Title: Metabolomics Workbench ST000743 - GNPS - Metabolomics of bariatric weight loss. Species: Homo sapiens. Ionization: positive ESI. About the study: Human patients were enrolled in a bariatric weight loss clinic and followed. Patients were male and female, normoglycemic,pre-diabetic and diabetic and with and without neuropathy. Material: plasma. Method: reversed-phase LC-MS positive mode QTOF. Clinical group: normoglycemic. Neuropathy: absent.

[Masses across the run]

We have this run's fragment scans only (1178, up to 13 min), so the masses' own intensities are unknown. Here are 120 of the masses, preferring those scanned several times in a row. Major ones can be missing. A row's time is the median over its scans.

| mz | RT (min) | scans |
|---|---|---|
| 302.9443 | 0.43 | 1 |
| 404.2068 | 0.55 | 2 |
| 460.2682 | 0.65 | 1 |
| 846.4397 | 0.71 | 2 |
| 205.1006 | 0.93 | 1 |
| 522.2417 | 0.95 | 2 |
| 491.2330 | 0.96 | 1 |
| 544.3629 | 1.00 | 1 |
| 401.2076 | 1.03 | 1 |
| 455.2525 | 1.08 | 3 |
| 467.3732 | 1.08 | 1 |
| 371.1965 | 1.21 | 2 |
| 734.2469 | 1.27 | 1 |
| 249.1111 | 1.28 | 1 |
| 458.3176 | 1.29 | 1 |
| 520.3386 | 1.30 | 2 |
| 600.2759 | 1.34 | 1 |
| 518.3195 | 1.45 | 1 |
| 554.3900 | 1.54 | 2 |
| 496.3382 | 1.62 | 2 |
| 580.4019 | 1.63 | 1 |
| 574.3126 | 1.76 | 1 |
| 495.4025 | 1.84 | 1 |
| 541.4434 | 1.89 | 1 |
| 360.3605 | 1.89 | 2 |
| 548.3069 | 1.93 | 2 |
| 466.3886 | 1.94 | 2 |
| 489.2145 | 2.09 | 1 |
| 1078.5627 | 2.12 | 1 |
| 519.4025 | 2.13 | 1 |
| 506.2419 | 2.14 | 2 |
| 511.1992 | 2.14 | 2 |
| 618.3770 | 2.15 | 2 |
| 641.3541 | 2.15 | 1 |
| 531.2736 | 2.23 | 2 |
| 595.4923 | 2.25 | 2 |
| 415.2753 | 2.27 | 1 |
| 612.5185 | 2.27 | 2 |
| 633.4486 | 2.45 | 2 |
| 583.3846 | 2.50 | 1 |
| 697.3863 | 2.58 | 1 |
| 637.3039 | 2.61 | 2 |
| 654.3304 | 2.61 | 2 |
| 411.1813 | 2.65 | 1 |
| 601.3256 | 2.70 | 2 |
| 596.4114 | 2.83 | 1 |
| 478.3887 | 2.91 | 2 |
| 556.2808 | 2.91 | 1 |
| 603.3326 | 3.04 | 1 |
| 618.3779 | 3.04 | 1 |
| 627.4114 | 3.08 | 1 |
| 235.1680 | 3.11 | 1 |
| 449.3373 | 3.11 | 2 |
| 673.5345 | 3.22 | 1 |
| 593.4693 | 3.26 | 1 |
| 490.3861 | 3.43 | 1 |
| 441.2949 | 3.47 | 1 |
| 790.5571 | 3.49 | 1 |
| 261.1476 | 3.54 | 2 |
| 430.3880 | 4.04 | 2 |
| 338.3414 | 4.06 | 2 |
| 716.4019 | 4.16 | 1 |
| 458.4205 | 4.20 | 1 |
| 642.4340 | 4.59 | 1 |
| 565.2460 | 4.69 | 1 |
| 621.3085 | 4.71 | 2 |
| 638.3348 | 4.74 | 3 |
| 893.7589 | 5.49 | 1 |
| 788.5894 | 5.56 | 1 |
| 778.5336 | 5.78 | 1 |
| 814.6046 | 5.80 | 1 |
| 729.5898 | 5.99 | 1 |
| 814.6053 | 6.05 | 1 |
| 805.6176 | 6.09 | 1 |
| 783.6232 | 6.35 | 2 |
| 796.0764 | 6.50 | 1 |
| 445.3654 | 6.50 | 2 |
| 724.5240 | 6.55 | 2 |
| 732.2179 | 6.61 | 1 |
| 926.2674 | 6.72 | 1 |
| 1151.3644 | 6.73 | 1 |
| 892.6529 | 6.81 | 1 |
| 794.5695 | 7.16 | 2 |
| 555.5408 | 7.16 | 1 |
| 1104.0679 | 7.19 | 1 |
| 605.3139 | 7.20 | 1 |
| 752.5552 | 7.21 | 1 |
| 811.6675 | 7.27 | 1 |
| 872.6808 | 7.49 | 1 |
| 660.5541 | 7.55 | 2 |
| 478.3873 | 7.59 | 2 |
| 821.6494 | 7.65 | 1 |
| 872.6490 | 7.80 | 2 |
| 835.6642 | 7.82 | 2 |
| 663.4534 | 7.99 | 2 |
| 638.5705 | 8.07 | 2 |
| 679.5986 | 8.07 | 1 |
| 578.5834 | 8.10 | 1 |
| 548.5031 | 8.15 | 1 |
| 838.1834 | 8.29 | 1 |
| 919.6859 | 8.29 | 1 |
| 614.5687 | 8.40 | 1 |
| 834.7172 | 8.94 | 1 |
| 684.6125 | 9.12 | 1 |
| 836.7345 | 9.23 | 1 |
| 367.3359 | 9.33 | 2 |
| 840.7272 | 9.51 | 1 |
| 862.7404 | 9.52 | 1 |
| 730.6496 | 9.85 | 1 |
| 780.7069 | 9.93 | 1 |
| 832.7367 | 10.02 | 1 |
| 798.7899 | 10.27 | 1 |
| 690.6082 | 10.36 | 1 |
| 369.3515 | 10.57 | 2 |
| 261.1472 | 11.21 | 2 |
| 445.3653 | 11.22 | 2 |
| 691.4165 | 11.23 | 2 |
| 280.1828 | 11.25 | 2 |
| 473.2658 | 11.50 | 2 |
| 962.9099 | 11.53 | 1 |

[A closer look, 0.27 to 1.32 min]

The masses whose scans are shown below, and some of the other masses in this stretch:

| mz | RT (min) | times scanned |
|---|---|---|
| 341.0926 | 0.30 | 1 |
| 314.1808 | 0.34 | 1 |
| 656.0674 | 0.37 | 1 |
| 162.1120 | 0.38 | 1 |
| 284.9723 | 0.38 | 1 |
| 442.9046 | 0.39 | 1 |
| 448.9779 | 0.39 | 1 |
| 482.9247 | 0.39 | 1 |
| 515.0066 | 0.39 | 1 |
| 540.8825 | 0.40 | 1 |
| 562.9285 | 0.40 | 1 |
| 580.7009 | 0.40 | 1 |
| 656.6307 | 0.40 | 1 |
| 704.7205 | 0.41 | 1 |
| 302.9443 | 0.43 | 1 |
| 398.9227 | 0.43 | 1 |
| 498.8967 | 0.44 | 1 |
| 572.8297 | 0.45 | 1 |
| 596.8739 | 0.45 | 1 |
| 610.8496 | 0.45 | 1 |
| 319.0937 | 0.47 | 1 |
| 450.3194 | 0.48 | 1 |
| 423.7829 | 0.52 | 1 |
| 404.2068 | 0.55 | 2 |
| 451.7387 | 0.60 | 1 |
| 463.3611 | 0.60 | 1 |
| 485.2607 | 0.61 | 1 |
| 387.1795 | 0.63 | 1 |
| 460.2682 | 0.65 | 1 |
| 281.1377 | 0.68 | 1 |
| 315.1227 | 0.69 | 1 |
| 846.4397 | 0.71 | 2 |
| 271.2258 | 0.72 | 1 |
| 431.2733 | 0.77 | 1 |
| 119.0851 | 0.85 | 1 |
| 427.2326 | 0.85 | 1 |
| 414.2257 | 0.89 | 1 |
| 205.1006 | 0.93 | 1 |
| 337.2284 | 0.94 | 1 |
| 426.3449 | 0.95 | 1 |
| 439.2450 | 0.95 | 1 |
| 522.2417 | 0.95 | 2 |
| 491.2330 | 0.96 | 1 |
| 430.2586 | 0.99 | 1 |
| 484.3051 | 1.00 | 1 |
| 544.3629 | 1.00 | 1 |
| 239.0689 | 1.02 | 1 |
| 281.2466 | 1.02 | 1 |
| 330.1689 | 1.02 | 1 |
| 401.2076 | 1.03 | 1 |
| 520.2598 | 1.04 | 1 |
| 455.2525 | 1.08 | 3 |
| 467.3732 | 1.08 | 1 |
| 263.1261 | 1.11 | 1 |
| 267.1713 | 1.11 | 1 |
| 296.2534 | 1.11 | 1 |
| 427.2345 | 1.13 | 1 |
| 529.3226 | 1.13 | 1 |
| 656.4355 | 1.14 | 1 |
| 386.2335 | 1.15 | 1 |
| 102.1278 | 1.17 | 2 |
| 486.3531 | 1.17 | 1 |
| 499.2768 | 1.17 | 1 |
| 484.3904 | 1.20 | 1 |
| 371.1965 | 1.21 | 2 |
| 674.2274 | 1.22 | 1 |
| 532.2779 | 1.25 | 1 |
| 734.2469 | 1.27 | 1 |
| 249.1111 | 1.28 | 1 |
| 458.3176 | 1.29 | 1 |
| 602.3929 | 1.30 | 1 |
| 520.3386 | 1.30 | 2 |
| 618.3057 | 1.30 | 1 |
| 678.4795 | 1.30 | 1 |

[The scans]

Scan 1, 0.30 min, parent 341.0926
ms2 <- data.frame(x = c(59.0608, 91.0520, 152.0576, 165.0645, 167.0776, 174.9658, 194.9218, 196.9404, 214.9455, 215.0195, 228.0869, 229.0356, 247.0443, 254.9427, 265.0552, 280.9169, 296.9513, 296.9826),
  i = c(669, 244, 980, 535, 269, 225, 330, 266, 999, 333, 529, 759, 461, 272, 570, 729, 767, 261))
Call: Ion formula probably C19H18O4P+.

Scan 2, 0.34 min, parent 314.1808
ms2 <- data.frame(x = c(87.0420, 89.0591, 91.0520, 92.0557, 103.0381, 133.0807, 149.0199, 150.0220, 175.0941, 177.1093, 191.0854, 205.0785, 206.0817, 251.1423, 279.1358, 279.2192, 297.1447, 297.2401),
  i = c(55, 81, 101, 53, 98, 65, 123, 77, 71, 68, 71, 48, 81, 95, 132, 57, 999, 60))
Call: Low-mass fragments fit 103.0381 C4H7O3+, 89.0591 C4H9O2+.

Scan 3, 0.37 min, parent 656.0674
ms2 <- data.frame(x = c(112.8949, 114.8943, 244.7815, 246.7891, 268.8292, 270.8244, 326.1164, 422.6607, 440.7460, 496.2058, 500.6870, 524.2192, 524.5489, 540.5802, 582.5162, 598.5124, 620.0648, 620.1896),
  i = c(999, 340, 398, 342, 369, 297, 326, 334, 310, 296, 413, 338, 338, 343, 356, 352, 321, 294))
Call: Likely inorganic or metal-containing ion. (p = 0.65)

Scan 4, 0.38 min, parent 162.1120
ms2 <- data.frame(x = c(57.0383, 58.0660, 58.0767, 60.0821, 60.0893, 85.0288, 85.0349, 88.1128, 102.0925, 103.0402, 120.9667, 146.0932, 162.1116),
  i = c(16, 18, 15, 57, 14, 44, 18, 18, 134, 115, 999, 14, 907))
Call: Ion formula probably C7H16NO3+. The call may need more than this one scan.

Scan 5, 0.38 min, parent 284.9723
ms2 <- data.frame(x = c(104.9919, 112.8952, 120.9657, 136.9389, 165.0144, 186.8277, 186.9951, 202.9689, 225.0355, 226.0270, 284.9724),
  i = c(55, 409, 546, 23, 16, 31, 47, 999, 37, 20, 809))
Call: Likely inorganic or metal-containing ion. (p = 0.80)

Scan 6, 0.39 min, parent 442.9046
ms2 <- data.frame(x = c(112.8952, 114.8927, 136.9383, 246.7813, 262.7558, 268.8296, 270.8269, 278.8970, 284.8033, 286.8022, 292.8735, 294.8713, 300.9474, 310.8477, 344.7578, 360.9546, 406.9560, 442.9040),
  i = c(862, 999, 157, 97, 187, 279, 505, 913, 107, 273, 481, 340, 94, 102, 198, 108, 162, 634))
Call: Likely inorganic or metal-containing ion. (p = 0.80)

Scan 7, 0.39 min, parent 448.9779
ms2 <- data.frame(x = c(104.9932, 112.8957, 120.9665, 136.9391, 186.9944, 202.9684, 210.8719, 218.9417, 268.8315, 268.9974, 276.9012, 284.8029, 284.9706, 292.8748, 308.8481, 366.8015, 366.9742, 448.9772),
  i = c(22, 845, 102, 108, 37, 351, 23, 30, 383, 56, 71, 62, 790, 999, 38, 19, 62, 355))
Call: Likely inorganic or metal-containing ion. (p = 0.80)

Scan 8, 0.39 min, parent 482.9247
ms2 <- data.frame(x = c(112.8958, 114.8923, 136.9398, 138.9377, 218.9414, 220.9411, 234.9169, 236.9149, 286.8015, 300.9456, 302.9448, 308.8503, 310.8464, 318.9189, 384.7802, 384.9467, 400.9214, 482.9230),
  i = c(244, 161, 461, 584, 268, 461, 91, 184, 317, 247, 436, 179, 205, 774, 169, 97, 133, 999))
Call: Likely inorganic or metal-containing ion. (p = 0.80)

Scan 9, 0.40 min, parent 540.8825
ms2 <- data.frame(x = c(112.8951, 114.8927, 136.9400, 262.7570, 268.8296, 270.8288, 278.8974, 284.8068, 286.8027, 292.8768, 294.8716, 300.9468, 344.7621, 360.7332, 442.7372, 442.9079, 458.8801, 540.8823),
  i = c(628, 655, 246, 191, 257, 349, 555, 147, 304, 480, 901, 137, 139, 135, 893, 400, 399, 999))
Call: Likely inorganic or metal-containing ion. (p = 0.80)

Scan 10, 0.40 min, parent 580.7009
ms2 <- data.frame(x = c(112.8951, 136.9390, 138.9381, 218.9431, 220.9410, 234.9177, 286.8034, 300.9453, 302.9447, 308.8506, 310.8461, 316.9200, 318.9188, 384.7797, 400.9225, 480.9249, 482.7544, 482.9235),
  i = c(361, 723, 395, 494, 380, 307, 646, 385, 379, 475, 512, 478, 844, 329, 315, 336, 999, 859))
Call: Likely inorganic or metal-containing ion. (p = 0.65)

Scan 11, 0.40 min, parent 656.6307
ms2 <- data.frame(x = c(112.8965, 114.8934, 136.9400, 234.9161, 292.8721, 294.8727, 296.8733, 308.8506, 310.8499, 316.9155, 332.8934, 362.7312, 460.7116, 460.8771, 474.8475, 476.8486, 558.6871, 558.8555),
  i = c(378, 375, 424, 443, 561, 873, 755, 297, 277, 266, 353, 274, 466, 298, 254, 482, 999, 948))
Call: Likely inorganic or metal-containing ion. (p = 0.65)

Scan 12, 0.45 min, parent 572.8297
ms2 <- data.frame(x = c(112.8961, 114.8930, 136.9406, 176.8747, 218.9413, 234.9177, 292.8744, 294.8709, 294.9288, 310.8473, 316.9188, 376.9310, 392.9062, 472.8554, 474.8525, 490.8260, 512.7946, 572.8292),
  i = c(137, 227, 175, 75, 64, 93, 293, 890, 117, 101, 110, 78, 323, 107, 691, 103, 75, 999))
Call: Likely inorganic or metal-containing ion. (p = 0.80)

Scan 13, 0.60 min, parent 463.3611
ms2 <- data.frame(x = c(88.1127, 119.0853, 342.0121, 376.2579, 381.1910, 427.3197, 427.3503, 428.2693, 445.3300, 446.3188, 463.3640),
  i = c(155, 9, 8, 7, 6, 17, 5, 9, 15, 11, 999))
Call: Low-mass fragments fit 119.0853 C9H11+, 88.1127 C5H14N+.

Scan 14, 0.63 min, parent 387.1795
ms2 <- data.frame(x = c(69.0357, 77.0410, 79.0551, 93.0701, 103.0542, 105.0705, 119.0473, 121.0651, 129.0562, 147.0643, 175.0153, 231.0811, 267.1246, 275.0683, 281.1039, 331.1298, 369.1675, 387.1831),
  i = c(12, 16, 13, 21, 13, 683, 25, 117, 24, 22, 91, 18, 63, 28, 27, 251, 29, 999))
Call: Low-mass fragments fit 121.0651 C8H9O+, 105.0705 C8H9+.

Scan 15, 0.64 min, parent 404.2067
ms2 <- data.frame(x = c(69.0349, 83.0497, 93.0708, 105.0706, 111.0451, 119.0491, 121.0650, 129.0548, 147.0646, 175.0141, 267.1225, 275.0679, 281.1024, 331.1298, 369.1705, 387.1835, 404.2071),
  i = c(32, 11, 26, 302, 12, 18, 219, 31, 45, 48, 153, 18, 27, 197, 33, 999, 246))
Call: Ion formula probably C22H30NO6+.

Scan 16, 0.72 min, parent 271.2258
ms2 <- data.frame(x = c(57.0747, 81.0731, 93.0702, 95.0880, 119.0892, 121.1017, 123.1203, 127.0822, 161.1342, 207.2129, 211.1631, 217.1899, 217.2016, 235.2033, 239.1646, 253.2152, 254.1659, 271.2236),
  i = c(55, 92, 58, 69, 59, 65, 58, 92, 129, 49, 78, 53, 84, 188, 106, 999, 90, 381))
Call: Neutral losses: H2O to 253.2152. Tentative formulas, best first: C16H31O3+ 0.82. Assuming C16H31O3+: assigned product ions: 253.2152 C16H29O2+, 121.1017 C9H13+, 93.0702 C7H9+.

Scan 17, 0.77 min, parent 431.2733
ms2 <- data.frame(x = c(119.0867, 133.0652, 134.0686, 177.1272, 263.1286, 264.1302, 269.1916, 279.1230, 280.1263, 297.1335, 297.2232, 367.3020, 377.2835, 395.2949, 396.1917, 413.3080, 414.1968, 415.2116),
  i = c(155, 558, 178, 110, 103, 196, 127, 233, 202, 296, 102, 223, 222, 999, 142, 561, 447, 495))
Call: Unknown.

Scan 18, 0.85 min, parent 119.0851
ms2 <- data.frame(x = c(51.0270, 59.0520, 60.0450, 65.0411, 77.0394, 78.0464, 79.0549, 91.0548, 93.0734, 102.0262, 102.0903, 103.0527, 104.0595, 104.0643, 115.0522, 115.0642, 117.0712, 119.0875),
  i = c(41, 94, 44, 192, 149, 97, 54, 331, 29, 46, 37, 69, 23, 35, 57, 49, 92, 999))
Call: Neutral losses: C2H4 to 91.0548, C3H6 to 77.0394. Low-mass fragments fit 91.0548 C7H7+, 79.0549 C6H7+, 77.0394 C6H5+. Commonly read as 91.0548 (benzyl or tropylium), though other structures fit.

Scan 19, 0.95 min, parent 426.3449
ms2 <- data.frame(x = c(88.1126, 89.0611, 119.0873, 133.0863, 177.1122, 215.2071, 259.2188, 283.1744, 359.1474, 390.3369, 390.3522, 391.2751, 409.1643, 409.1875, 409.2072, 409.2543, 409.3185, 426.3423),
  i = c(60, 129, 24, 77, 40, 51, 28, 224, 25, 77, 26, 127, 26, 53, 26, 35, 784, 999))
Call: Likely formula C21H44O7 ([M+NH4]+, ion C21H48NO7+). (p = 0.79).
Peak formulas, by exact mass: m/z 426.3423 C21H48NO7+ (precursor) | m/z 409.3185 C21H45O7+ | m/z 283.1744 C12H27O7+ | m/z 177.1122 C8H17O4+ | m/z 133.0863 C6H13O3+
Ranked candidates for C21H44O7 [M+NH4]+: 0.52 CCCCCCCCCOCCOCCOCCOCCOCCOCCO | 0.48 something else

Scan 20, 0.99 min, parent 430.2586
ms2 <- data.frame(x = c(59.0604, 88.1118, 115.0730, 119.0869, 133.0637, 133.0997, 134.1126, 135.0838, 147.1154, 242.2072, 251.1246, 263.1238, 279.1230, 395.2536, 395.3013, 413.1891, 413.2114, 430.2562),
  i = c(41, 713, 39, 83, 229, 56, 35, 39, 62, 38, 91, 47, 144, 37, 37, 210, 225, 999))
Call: Low-mass fragments fit 88.1118 C5H14N+, 59.0604 C2H7N2+.

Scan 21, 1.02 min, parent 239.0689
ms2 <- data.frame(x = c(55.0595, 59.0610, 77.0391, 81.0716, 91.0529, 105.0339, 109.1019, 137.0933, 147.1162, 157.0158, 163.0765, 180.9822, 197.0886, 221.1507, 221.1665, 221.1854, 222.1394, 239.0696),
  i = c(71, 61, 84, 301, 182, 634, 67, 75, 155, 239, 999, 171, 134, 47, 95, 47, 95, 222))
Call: Ion formula probably C15H11O3+. The call may need more than this one scan.

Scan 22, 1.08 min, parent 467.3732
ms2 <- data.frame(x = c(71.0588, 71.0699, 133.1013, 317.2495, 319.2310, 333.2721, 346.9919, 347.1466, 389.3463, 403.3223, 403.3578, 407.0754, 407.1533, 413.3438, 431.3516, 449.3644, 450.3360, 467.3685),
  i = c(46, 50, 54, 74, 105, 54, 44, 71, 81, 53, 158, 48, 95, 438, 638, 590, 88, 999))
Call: Neutral losses: H2O to 449.3644, 2 H2O to 431.3516, 3 H2O to 413.3438, CH2O2 + H2O to 403.3578. Tentative formulas, best first: C28H51O5+ 0.94. The first would be C28H50O5 as [M+H]+. Assuming C28H51O5+: assigned product ions: 449.3644 C28H49O4+, 431.3516 C28H47O3+, 413.3438 C28H45O2+, 403.3578 C27H47O2+, 403.3223 C26H43O3+, 133.1013 C10H13+.

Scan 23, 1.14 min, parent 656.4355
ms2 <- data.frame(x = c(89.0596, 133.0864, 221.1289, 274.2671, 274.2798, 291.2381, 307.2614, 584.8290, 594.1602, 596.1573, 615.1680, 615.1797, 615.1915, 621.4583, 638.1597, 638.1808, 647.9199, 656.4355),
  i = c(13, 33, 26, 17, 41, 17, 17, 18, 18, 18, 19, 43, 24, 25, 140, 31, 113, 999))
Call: Ion formula probably C33H63NNaO10+. Another ion of the same compound would help confirm this.

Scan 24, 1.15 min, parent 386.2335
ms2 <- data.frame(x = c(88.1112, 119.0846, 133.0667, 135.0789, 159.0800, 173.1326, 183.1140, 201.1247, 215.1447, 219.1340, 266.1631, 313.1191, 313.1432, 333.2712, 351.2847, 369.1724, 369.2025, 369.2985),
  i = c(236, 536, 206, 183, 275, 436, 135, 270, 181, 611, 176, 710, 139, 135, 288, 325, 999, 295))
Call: Low-mass fragments fit 173.1326 C13H17+, 88.1112 C5H14N+.

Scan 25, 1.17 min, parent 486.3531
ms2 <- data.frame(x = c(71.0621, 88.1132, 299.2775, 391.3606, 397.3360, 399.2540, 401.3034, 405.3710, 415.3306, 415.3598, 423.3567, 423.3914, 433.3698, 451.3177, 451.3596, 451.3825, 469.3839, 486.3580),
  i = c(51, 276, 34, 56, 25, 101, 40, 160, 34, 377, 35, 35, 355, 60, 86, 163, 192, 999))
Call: Neutral losses: H2O + NH3 to 451.3177.

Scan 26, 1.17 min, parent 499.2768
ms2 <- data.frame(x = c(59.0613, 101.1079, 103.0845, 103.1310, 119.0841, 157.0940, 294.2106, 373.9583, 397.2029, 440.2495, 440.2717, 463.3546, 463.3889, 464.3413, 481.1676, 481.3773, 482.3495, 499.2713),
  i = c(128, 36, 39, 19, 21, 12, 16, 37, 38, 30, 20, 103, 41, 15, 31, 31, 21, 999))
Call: Low-mass fragments fit 101.1079 C5H13N2+, 59.0613 C2H7N2+.

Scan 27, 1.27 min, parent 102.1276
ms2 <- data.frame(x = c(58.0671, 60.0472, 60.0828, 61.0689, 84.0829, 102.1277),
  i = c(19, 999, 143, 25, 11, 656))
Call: Ion formula probably C6H16N+.

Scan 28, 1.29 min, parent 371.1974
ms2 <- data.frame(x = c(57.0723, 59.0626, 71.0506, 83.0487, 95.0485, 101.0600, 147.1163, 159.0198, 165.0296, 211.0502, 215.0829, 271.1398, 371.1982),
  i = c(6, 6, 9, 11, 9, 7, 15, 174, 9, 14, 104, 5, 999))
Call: Likely metal adduct ion. (p = 0.51)

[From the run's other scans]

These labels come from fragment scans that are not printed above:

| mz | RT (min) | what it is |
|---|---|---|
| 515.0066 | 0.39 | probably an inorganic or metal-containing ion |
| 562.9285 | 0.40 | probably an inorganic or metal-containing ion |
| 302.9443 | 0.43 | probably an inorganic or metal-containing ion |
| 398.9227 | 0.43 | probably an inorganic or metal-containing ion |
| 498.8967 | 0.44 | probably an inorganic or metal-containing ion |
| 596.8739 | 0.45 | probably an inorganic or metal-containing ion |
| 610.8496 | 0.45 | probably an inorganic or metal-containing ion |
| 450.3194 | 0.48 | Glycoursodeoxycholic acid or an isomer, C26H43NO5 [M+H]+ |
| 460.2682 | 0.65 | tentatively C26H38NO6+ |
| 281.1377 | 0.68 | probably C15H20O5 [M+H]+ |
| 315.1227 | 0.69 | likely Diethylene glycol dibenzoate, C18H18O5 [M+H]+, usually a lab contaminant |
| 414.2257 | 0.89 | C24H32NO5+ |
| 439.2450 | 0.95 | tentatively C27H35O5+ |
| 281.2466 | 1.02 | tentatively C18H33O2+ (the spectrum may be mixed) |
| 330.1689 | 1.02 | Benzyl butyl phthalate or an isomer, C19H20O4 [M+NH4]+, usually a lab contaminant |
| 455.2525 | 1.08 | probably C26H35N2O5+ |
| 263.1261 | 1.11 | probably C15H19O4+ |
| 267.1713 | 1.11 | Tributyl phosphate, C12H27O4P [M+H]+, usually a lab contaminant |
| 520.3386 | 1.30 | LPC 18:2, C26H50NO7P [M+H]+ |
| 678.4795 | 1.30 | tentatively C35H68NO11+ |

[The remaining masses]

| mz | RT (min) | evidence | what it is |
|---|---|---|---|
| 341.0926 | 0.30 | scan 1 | tentatively C19H18O4P+ |
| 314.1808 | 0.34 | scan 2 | not assigned |
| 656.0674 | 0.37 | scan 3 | probably an inorganic or metal-containing ion |
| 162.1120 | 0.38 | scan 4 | tentatively C7H16NO3+ |
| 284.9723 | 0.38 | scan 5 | probably an inorganic or metal-containing ion |
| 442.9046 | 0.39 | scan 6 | probably an inorganic or metal-containing ion |
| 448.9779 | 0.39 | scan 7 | probably an inorganic or metal-containing ion |
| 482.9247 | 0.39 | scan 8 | probably an inorganic or metal-containing ion |
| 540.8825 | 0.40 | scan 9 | probably an inorganic or metal-containing ion |
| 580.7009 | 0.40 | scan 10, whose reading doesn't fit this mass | not assigned |
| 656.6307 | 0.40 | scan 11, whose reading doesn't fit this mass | not assigned |
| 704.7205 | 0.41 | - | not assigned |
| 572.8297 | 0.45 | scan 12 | probably an inorganic or metal-containing ion |
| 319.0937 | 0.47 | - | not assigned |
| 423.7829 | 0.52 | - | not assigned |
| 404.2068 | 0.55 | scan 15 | tentatively C22H30NO6+ |
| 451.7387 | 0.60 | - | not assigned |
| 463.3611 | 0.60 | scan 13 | not assigned |
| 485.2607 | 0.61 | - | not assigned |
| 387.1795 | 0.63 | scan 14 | not assigned |
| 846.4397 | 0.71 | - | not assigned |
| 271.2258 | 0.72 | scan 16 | not assigned |
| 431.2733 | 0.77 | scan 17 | not assigned |
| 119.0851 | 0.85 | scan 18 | not assigned |
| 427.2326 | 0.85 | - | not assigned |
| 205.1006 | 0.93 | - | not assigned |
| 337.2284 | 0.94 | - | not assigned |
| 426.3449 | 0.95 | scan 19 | probably C21H44O7 [M+NH4]+ |
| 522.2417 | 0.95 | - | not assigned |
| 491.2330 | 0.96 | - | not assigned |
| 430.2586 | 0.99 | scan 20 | not assigned |
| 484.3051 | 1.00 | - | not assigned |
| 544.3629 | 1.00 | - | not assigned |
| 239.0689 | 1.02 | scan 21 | tentatively C15H11O3+ |
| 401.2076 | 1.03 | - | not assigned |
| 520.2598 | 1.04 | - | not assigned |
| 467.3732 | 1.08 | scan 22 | not assigned |
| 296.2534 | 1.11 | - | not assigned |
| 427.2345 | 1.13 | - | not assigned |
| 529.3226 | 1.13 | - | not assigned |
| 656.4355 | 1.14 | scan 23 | tentatively C33H63NNaO10+ |
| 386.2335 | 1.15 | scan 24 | not assigned |
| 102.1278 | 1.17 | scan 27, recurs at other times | tentatively C6H16N+ (perhaps background, or a peak's tail) |
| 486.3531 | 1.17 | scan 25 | not assigned |
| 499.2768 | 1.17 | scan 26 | not assigned |
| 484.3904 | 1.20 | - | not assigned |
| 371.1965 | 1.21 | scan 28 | probably a metal adduct ion |
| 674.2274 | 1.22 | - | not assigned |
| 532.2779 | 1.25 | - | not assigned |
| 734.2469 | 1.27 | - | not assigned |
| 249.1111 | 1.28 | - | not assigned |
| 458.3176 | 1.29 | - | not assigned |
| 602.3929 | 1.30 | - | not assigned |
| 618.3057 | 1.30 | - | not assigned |